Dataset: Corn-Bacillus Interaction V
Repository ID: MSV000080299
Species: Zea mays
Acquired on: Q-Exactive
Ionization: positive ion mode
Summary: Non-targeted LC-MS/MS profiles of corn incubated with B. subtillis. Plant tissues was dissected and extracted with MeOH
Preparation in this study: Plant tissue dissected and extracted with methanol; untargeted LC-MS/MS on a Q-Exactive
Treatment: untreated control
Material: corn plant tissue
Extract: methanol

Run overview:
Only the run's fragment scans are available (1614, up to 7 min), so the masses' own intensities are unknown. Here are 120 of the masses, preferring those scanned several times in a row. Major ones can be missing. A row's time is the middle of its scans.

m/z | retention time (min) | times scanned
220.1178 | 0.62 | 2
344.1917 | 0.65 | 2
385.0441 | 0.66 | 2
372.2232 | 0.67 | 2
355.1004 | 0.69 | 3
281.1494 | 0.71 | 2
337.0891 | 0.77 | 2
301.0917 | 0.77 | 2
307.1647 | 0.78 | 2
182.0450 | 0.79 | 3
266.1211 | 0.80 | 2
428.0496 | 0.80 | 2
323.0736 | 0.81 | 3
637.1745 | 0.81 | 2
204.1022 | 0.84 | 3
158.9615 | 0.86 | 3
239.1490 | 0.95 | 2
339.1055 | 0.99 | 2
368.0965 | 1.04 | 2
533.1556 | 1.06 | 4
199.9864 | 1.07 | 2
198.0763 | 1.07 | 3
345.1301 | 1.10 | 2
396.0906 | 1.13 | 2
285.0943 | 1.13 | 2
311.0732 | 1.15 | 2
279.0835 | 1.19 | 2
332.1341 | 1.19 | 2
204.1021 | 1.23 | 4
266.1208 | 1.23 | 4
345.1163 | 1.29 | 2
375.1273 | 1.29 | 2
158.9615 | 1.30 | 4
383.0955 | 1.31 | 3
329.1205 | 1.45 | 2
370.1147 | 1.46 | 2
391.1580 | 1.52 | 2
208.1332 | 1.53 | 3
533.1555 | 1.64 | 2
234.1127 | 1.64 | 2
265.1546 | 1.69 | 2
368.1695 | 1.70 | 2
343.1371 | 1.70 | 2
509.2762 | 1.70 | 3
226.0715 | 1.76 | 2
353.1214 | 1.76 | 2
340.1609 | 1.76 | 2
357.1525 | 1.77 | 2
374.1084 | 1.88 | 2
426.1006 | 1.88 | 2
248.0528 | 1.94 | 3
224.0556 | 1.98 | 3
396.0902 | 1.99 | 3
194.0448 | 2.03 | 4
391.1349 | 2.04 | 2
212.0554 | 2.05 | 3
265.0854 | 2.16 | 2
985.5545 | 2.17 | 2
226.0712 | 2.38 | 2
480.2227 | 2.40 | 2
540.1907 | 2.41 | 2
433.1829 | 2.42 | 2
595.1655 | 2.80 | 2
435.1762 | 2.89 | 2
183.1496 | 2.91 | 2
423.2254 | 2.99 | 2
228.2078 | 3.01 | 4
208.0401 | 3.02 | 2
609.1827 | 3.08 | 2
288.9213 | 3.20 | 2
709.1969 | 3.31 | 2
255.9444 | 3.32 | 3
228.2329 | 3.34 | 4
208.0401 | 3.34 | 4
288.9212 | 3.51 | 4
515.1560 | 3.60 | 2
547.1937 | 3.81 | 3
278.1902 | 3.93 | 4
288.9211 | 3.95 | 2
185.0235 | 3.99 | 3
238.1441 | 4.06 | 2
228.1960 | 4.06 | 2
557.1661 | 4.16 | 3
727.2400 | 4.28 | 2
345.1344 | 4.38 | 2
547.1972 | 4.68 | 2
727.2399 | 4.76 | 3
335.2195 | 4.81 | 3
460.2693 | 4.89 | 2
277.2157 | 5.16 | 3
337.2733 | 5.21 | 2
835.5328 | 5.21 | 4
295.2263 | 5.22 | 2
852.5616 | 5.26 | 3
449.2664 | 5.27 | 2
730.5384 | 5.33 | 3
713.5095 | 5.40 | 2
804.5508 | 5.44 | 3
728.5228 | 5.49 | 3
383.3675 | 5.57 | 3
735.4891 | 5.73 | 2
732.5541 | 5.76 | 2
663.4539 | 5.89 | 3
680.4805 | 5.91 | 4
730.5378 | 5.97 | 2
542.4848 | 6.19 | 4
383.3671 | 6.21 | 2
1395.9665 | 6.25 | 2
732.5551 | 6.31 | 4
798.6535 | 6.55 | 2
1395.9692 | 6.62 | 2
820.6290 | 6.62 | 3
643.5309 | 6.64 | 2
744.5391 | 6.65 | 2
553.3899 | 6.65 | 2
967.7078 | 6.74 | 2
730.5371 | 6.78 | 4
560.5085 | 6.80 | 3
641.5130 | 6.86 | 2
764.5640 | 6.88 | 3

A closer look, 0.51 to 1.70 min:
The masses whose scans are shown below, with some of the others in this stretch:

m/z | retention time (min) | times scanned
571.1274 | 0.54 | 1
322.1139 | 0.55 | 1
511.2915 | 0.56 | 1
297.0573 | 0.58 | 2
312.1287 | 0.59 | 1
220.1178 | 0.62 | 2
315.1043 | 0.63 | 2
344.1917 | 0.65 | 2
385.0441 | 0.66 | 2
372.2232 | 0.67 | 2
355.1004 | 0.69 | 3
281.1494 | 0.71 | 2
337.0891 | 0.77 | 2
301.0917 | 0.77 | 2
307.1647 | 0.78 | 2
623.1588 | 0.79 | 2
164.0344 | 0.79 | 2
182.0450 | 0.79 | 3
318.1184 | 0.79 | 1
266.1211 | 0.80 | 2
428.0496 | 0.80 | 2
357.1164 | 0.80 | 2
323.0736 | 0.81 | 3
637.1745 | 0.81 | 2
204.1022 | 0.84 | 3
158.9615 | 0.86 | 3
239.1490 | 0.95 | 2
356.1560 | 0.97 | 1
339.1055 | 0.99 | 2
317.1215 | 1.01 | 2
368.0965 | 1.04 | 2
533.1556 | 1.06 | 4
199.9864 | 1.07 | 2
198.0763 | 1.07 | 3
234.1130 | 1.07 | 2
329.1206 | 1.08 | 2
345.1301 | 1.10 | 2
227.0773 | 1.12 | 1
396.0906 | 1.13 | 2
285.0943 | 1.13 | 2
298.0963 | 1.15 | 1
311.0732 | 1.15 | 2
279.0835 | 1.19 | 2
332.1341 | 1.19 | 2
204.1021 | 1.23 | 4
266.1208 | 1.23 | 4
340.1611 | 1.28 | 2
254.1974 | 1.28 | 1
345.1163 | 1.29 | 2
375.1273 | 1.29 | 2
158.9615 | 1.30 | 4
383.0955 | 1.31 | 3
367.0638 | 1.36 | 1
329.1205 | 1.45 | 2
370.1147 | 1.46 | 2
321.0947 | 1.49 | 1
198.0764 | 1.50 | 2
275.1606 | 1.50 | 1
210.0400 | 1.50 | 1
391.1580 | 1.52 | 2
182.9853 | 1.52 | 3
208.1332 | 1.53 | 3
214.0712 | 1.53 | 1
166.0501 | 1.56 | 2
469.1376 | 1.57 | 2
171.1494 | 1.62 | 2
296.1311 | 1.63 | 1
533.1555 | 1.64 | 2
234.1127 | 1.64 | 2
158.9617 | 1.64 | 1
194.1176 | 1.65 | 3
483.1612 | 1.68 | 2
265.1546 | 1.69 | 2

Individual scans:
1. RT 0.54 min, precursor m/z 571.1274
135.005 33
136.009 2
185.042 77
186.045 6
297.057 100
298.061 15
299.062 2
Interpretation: Composition C22H28NaO16+; not identified further. Estimated probability 0.98.
Peaks: 135.005: C5H4NaO3+; 185.042: C6H10NaO5+; 297.057: C11H14NaO8+

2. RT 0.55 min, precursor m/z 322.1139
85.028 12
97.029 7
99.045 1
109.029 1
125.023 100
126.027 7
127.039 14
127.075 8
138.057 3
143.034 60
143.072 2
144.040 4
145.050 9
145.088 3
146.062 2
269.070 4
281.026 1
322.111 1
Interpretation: C12H20NO9+; most likely C12H16O9 as [M+NH4]+. No structure assigned. Estimated probability 0.99. Likely class: Organooxygen compounds.
Peaks: 85.028: C4H5O2+; 97.029: C5H5O2+; 125.023: C6H5O3+; 127.039: C6H7O3+; 127.075: C7H11O2+; 143.034: C6H7O4+; 145.050: C6H9O4+; 322.111: precursor
Chance of each structure for C12H16O9 [M+NH4]+: 0.20 O=C(O)c1ccc(COC2OC(CO)C(O)C(O)C2O)o1 (in silico); 0.80 other

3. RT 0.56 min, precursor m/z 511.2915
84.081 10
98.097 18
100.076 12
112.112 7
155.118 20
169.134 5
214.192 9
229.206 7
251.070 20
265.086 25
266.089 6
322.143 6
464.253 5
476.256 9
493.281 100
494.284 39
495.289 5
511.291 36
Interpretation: C28H39N4O5+; most likely C28H38N4O5 as [M+H]+. No structure assigned. Estimated probability 0.94.
Peaks: 84.081: C5H10N+; 98.097: C6H12N+; 100.076: C5H10NO+; 112.112: C7H14N+; 155.118: C8H15N2O+; 169.134: C9H17N2O+; 214.192: C11H24N3O+; 251.070: C16H11O3+; 265.086: C17H13O3+; 322.143: C20H20NO3+; 464.253: C27H34N3O4+; 476.256: C28H34N3O4+; 493.281: C28H37N4O4+; 511.291: precursor

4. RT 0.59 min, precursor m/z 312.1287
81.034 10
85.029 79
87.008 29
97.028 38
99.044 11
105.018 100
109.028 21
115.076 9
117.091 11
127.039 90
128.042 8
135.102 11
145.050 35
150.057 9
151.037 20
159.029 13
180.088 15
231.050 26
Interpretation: C11H22NO9+; most likely C11H18O9 as [M+NH4]+. No structure assigned. Estimated probability 0.98.
Peaks: 81.034: C5H5O+; 85.029: C4H5O2+; 87.008: C3H3O3+; 97.028: C5H5O2+; 99.044: C5H7O2+; 105.018: C3H5O4+; 109.028: C6H5O2+; 115.076: C6H11O2+; 117.091: C6H13O2+; 127.039: C6H7O3+; 135.102: C6H15O3+; 145.050: C6H9O4+; 159.029: C6H7O5+; 180.088: C6H14NO5+; 231.050: C9H11O7+
Chance of each structure for C11H18O9 [M+NH4]+: 0.19 CCOC1OC(COC(=O)CC(=O)O)C(O)C(O)C1O (in silico); 0.81 other

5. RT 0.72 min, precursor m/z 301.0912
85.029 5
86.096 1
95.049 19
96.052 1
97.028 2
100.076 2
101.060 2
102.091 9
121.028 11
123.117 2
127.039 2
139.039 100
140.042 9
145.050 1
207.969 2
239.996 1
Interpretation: C13H17O8+; most likely C13H16O8 as [M+H]+. No structure assigned. Estimated probability 0.99. Likely class: Organooxygen compounds.
Peaks: 85.029: C4H5O2+; 95.049: C6H7O+; 121.028: C7H5O2+; 139.039: C7H7O3+
Chance of each structure for C13H16O8 [M+H]+: 0.10 Benzoic acid + 1O, O-Hex, O=C(O)c1ccc(OC2OC(CO)C(O)C(O)C2O)cc1; 0.09 1-(4-Hydroxybenzoyl)glucose, O=C(OC1OC(CO)C(O)C(O)C1O)c1ccc(O)cc1; 0.81 other

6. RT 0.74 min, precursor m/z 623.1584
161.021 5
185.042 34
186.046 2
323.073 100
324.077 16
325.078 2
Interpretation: Appears at about the same time as scan 5, and together they fit one molecule, C13H16O8, as [M+H]+ there and [2M+Na]+ here. So this ion is probably C26H32NaO16+.
Peaks: 161.021: C7H6NaO3+; 185.042: C6H10NaO5+; 323.073: C13H16NaO8+

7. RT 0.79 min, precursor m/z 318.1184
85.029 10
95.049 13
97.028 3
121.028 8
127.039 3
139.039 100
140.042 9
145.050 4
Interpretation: Elutes with scan 5, and together they fit one molecule, C13H16O8, as [M+H]+ there and [M+NH4]+ here. Tentatively Benzoic acid + 1O, O-Hex, O=C(O)c1ccc(OC2OC(CO)C(O)C(O)C2O)cc1 or a related isomer (C13H16O8, [M+NH4]+). Estimated probability 0.62. Likely class: Organooxygen compounds.
Peaks: 85.029: C4H5O2+; 95.049: C6H7O+; 121.028: C7H5O2+; 139.039: C7H7O3+; 145.050: C6H9O4+
Chance of each structure for C13H16O8 [M+NH4]+: 0.14 Benzoic acid + 1O, O-Hex, O=C(O)c1ccc(OC2OC(CO)C(O)C(O)C2O)cc1; 0.04 glucosyl salicylate, O=C(OC1OC(CO)C(O)C(O)C1O)c1ccccc1O; 0.04 1-(4-Hydroxybenzoyl)glucose, O=C(OC1OC(CO)C(O)C(O)C1O)c1ccc(O)cc1; 0.78 other

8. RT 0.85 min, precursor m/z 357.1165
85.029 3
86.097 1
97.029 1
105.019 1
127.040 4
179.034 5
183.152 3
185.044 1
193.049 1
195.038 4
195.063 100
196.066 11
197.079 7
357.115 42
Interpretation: C14H22NaO9+; most likely C14H22O9 as [M+Na]+. No structure assigned. Estimated probability 0.94.
Peaks: 179.034: C9H7O4+; 195.063: C8H12NaO4+; 197.079: C8H14NaO4+; 357.115: precursor

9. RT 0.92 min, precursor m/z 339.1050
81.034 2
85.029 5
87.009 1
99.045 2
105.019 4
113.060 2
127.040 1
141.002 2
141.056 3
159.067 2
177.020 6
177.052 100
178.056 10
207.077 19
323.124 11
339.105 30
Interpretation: C14H20NaO8+; most likely C14H20O8 as [M+Na]+. No structure assigned. Estimated probability 0.98.
Peaks: 85.029: C4H5O2+; 105.019: C3H5O4+; 177.052: C8H10NaO3+; 339.105: precursor
Chance of each structure for C14H20O8 [M+Na]+: 0.10 CC(C)=C1OC(C)=C(OC2OC(CO)C(O)C(O)C2O)C1=O; 0.90 other

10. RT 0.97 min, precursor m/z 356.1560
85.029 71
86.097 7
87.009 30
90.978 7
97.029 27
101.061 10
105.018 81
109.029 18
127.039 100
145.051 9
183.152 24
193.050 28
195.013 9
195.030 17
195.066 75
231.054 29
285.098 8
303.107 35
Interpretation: C13H26NO10+; most likely C13H22O10 as [M+NH4]+. No structure assigned. Estimated probability 0.96.
Peaks: 85.029: C4H5O2+; 87.009: C3H3O3+; 97.029: C5H5O2+; 105.018: C3H5O4+; 109.029: C6H5O2+; 127.039: C6H7O3+; 193.050: C10H9O4+; 195.013: C5H7O8+; 195.030: C9H7O5+; 195.066: C10H11O4+; 285.098: C13H17O7+; 303.107: C13H19O8+

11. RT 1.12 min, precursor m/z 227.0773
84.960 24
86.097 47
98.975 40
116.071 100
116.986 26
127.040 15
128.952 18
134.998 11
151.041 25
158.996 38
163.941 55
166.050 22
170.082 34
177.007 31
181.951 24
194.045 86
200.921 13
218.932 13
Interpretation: By mass alone: 116.071 C5H10NO2+. No formula scored well. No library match.

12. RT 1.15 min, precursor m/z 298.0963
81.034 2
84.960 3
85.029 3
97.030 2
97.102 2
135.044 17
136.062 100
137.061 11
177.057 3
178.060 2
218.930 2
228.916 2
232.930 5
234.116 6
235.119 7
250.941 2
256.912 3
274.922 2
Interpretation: C11H16N5O3S+; most likely C11H15N5O3S as [M+H]+. No structure assigned. Estimated probability 0.95.
Peaks: 135.044: C8H7O2+; 136.062: C5H6N5+; 235.119: C11H15N4O2+
Chance of each structure for C11H15N5O3S [M+H]+: 0.26 5'-methylthioadenosine, CSCC1OC(n2cnc3c(N)ncnc32)C(O)C1O; 0.05 CSC1C(O)C(CO)OC1n1cnc2c(N)ncnc21; 0.69 other

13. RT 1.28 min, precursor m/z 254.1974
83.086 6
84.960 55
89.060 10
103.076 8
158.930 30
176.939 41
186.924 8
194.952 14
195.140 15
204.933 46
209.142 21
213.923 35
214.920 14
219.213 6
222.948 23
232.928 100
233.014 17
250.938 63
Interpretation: Ion formula probably C11H28NO5+. This scan alone may not settle the call. Some main peaks are unassigned, so the spectrum may be mixed.

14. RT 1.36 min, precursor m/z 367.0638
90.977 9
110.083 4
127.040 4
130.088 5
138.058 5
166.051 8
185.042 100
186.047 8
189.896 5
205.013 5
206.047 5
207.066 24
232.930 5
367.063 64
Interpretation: C14H16NaO10+; most likely C14H16O10 as [M+Na]+. No structure assigned. Estimated probability 0.96.
Peaks: 185.042: C6H10NaO5+; 207.066: C11H11O4+; 367.063: precursor
Chance of each structure for C14H16O10 [M+Na]+: 0.24 O=C(O)c1cc(OC2OC(CO)C(O)C(O)C2O)cc(C(=O)O)c1; 0.76 other

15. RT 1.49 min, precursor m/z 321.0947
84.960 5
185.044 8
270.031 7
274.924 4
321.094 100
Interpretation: Composition C14H18NaO7+; not identified further. Another ion of the same compound would help confirm this.

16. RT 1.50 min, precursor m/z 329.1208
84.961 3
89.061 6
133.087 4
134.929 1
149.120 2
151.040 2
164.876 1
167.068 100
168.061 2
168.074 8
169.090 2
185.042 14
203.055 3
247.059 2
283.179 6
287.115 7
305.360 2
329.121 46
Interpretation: C13H22NaO8+; most likely C13H22O8 as [M+Na]+. No structure assigned. Estimated probability 0.97.
Peaks: 89.061: C4H9O2+; 167.068: C7H12NaO3+; 185.042: C6H10NaO5+; 329.121: precursor

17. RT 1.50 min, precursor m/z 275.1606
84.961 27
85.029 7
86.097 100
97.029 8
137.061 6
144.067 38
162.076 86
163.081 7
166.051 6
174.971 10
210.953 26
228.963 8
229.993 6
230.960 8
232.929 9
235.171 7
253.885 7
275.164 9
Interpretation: C12H23N2O5+; most likely C12H22N2O5 as [M+H]+. No structure assigned. Estimated probability 0.97. Likely class: Carboxylic acids and derivatives.
Peaks: 85.029: C4H5O2+; 86.097: C5H12N+; 97.029: C5H5O2+; 144.067: C9H8N2+•; 162.076: C6H12NO4+
Chance of each structure for C12H22N2O5 [M+H]+: 0.09 COC(=O)C(CCC(=O)O)NC(=O)C(N)CC(C)C (in silico); 0.03 CCC(C)C(N)C(=O)NC(CCC(=O)O)C(=O)OC (in silico); 0.88 other

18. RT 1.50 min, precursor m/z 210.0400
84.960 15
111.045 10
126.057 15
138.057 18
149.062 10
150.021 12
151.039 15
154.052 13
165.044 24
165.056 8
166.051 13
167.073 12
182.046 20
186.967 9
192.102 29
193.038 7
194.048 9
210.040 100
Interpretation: Composition C9H8NO5+; not identified further. This scan alone may not settle the call.

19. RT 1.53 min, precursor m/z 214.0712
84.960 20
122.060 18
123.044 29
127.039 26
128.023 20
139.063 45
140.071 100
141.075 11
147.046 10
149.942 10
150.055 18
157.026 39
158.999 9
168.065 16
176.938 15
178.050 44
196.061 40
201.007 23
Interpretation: C9H12NO5+; most likely C9H11NO5 as [M+H]+. No structure assigned. Estimated probability 0.91.
Peaks: 122.060: C7H8NO+; 123.044: C7H7O2+; 127.039: C6H7O3+; 139.063: C7H9NO2+•; 140.071: C7H10NO2+; 150.055: C8H8NO2+; 168.065: C8H10NO3+; 178.050: C9H8NO3+; 196.061: C9H10NO4+

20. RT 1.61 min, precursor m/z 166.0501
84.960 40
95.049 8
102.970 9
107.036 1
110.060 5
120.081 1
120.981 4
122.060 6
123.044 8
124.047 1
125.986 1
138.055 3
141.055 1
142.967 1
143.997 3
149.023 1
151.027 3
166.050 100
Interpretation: Composition C8H8NO3+; not identified further. May be an in-source fragment.

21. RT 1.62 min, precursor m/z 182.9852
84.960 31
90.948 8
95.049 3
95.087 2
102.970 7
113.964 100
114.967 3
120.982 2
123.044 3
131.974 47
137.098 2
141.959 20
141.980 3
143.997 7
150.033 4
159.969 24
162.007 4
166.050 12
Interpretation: Likely inorganic or metal-containing ion. Estimated probability 0.80.

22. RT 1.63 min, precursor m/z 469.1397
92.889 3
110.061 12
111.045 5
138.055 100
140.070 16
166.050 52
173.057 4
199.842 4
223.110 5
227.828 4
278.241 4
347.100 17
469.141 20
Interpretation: By mass alone: 111.045 C6H7O2+, 110.061 C6H8NO+. No formula scored well. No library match.

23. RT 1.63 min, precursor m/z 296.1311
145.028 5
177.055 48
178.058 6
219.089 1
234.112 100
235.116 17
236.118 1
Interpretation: C15H22NO3S+; most likely C15H22NO3S as [M]+. No structure assigned. Estimated probability 0.97.
Peaks: 145.028: C9H5O2+; 177.055: C10H9O3+; 234.112: C13H16NO3+
Chance of each structure for C15H22NO3S [M]+: 0.23 COc1cc(C=CC(=O)NCCC[S+](C)C)ccc1O (in silico); 0.77 other

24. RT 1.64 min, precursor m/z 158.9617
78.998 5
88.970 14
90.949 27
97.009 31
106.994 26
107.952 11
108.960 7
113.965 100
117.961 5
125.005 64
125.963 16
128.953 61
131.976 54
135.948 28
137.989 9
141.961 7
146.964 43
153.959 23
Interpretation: Likely salt cluster ion. Estimated probability 0.80.

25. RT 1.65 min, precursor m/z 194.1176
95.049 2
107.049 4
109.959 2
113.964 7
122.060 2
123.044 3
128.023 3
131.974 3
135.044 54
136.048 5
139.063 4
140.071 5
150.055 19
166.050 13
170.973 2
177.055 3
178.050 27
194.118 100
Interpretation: C11H16NO2+; most likely C11H15NO2 as [M+H]+. No structure assigned. Estimated probability 0.72.
Peaks: 95.049: C6H7O+; 107.049: C7H7O+; 122.060: C7H8NO+; 123.044: C7H7O2+; 135.044: C8H7O2+; 140.071: C7H10NO2+; 150.055: C8H8NO2+; 194.118: precursor

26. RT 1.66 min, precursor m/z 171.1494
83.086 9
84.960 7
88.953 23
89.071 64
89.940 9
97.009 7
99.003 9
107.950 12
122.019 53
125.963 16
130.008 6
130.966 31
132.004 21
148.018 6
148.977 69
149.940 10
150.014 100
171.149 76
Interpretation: Ion formula probably C9H19N2O+. This spectrum alone may not be enough to confirm it. Some main peaks are unassigned, so the spectrum may be mixed.

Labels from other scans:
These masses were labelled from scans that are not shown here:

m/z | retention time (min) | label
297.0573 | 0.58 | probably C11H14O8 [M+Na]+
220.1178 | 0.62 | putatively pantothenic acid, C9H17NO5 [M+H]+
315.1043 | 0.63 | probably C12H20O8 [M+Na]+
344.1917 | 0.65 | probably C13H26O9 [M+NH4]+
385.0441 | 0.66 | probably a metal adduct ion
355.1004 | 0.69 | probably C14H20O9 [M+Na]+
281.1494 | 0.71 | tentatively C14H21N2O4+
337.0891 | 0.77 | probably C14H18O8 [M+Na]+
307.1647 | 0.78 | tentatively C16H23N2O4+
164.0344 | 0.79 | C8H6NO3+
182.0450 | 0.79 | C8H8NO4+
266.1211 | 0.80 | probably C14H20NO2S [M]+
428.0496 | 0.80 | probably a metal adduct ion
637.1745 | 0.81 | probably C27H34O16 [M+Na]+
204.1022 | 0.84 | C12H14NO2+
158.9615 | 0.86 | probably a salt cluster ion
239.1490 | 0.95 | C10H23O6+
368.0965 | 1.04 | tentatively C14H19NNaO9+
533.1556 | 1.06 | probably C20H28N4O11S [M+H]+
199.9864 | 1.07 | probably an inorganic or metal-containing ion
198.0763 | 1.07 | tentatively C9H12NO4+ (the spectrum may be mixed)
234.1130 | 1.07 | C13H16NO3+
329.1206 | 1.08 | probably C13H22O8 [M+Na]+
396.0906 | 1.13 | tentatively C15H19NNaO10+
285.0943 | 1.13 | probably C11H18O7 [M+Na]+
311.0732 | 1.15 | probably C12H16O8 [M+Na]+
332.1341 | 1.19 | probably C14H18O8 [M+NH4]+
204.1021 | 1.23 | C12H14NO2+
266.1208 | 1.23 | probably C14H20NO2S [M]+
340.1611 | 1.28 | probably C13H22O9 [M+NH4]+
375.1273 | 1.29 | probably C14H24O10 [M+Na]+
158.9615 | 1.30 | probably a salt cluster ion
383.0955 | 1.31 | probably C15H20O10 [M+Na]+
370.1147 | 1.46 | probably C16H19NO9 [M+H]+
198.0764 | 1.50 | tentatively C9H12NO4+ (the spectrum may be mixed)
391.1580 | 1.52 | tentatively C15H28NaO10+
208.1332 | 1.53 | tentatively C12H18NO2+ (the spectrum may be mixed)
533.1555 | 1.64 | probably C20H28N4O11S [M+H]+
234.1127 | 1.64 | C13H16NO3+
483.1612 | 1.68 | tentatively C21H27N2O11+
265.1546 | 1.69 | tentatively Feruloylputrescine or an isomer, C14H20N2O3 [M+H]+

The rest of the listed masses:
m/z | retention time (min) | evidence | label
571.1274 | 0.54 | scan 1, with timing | probably [2M+Na]+ of the molecule that gives 297.0573 (C11H14O8)
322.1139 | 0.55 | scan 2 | probably C12H16O9 [M+NH4]+
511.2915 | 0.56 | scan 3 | probably C28H38N4O5 [M+H]+
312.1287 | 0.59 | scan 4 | probably C11H18O9 [M+NH4]+
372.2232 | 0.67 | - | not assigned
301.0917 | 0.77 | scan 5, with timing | probably [M+H]+ of the molecule that gives 318.1184 (tentatively Benzoic acid + 1O, O-Hex or an isomer)
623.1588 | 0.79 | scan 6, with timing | probably [2M+Na]+ of the molecule that gives 318.1184 (tentatively Benzoic acid + 1O, O-Hex or an isomer)
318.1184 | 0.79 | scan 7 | tentatively Benzoic acid + 1O, O-Hex or an isomer, C13H16O8 [M+NH4]+
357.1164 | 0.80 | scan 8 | probably C14H22O9 [M+Na]+
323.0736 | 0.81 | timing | probably [M+Na]+ of the molecule that gives 318.1184 (tentatively Benzoic acid + 1O, O-Hex or an isomer)
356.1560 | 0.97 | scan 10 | probably C13H22O10 [M+NH4]+
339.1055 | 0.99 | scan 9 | probably C14H20O8 [M+Na]+
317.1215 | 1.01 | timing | probably [M+H]+ of the molecule that gives 339.1055 (C14H20O8)
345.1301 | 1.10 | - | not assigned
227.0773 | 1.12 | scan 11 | not assigned
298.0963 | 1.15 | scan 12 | probably C11H15N5O3S [M+H]+
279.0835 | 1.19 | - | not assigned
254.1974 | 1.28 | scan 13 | tentatively C11H28NO5+ (the spectrum may be mixed)
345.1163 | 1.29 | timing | probably [M+Na]+ of the molecule that gives 340.1611 (C13H22O9)
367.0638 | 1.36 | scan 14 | probably C14H16O10 [M+Na]+
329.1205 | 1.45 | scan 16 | probably C13H22O8 [M+Na]+
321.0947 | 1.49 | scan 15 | probably C14H18NaO7+
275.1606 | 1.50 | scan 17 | probably C12H22N2O5 [M+H]+
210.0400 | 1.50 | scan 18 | probably C9H8NO5+
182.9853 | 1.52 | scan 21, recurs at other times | probably an inorganic or metal-containing ion (perhaps background, or a peak's tail)
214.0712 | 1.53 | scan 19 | probably C9H11NO5 [M+H]+
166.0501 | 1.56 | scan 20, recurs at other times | probably C8H8NO3+ (perhaps background, or a peak's tail)
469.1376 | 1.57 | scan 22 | not assigned
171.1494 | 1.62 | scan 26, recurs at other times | tentatively C9H19N2O+ (the spectrum may be mixed) (perhaps background, or a peak's tail)
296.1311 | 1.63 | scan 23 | probably C15H22NO3S [M]+
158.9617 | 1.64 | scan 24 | probably a salt cluster ion
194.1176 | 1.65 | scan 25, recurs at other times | probably C11H15NO2 [M+H]+ (perhaps background, or a peak's tail)

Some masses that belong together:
- At 0.58 min, 2 masses probably come from one molecule, C11H14O8: 297.0573 [M+Na]+ and 571.1274 [2M+Na]+.
- At 0.79 min, 4 masses probably come from one molecule, tentatively Benzoic acid + 1O, O-Hex or an isomer (C13H16O8): 318.1184 [M+NH4]+, 301.0917 [M+H]+, 323.0736 [M+Na]+ and 623.1588 [2M+Na]+.
- At 0.99 min, 2 masses probably come from one molecule, C14H20O8: 339.1055 [M+Na]+ and 317.1215 [M+H]+.
- At 1.28 min, 2 masses probably come from one molecule, C13H22O9: 340.1611 [M+NH4]+ and 345.1163 [M+Na]+.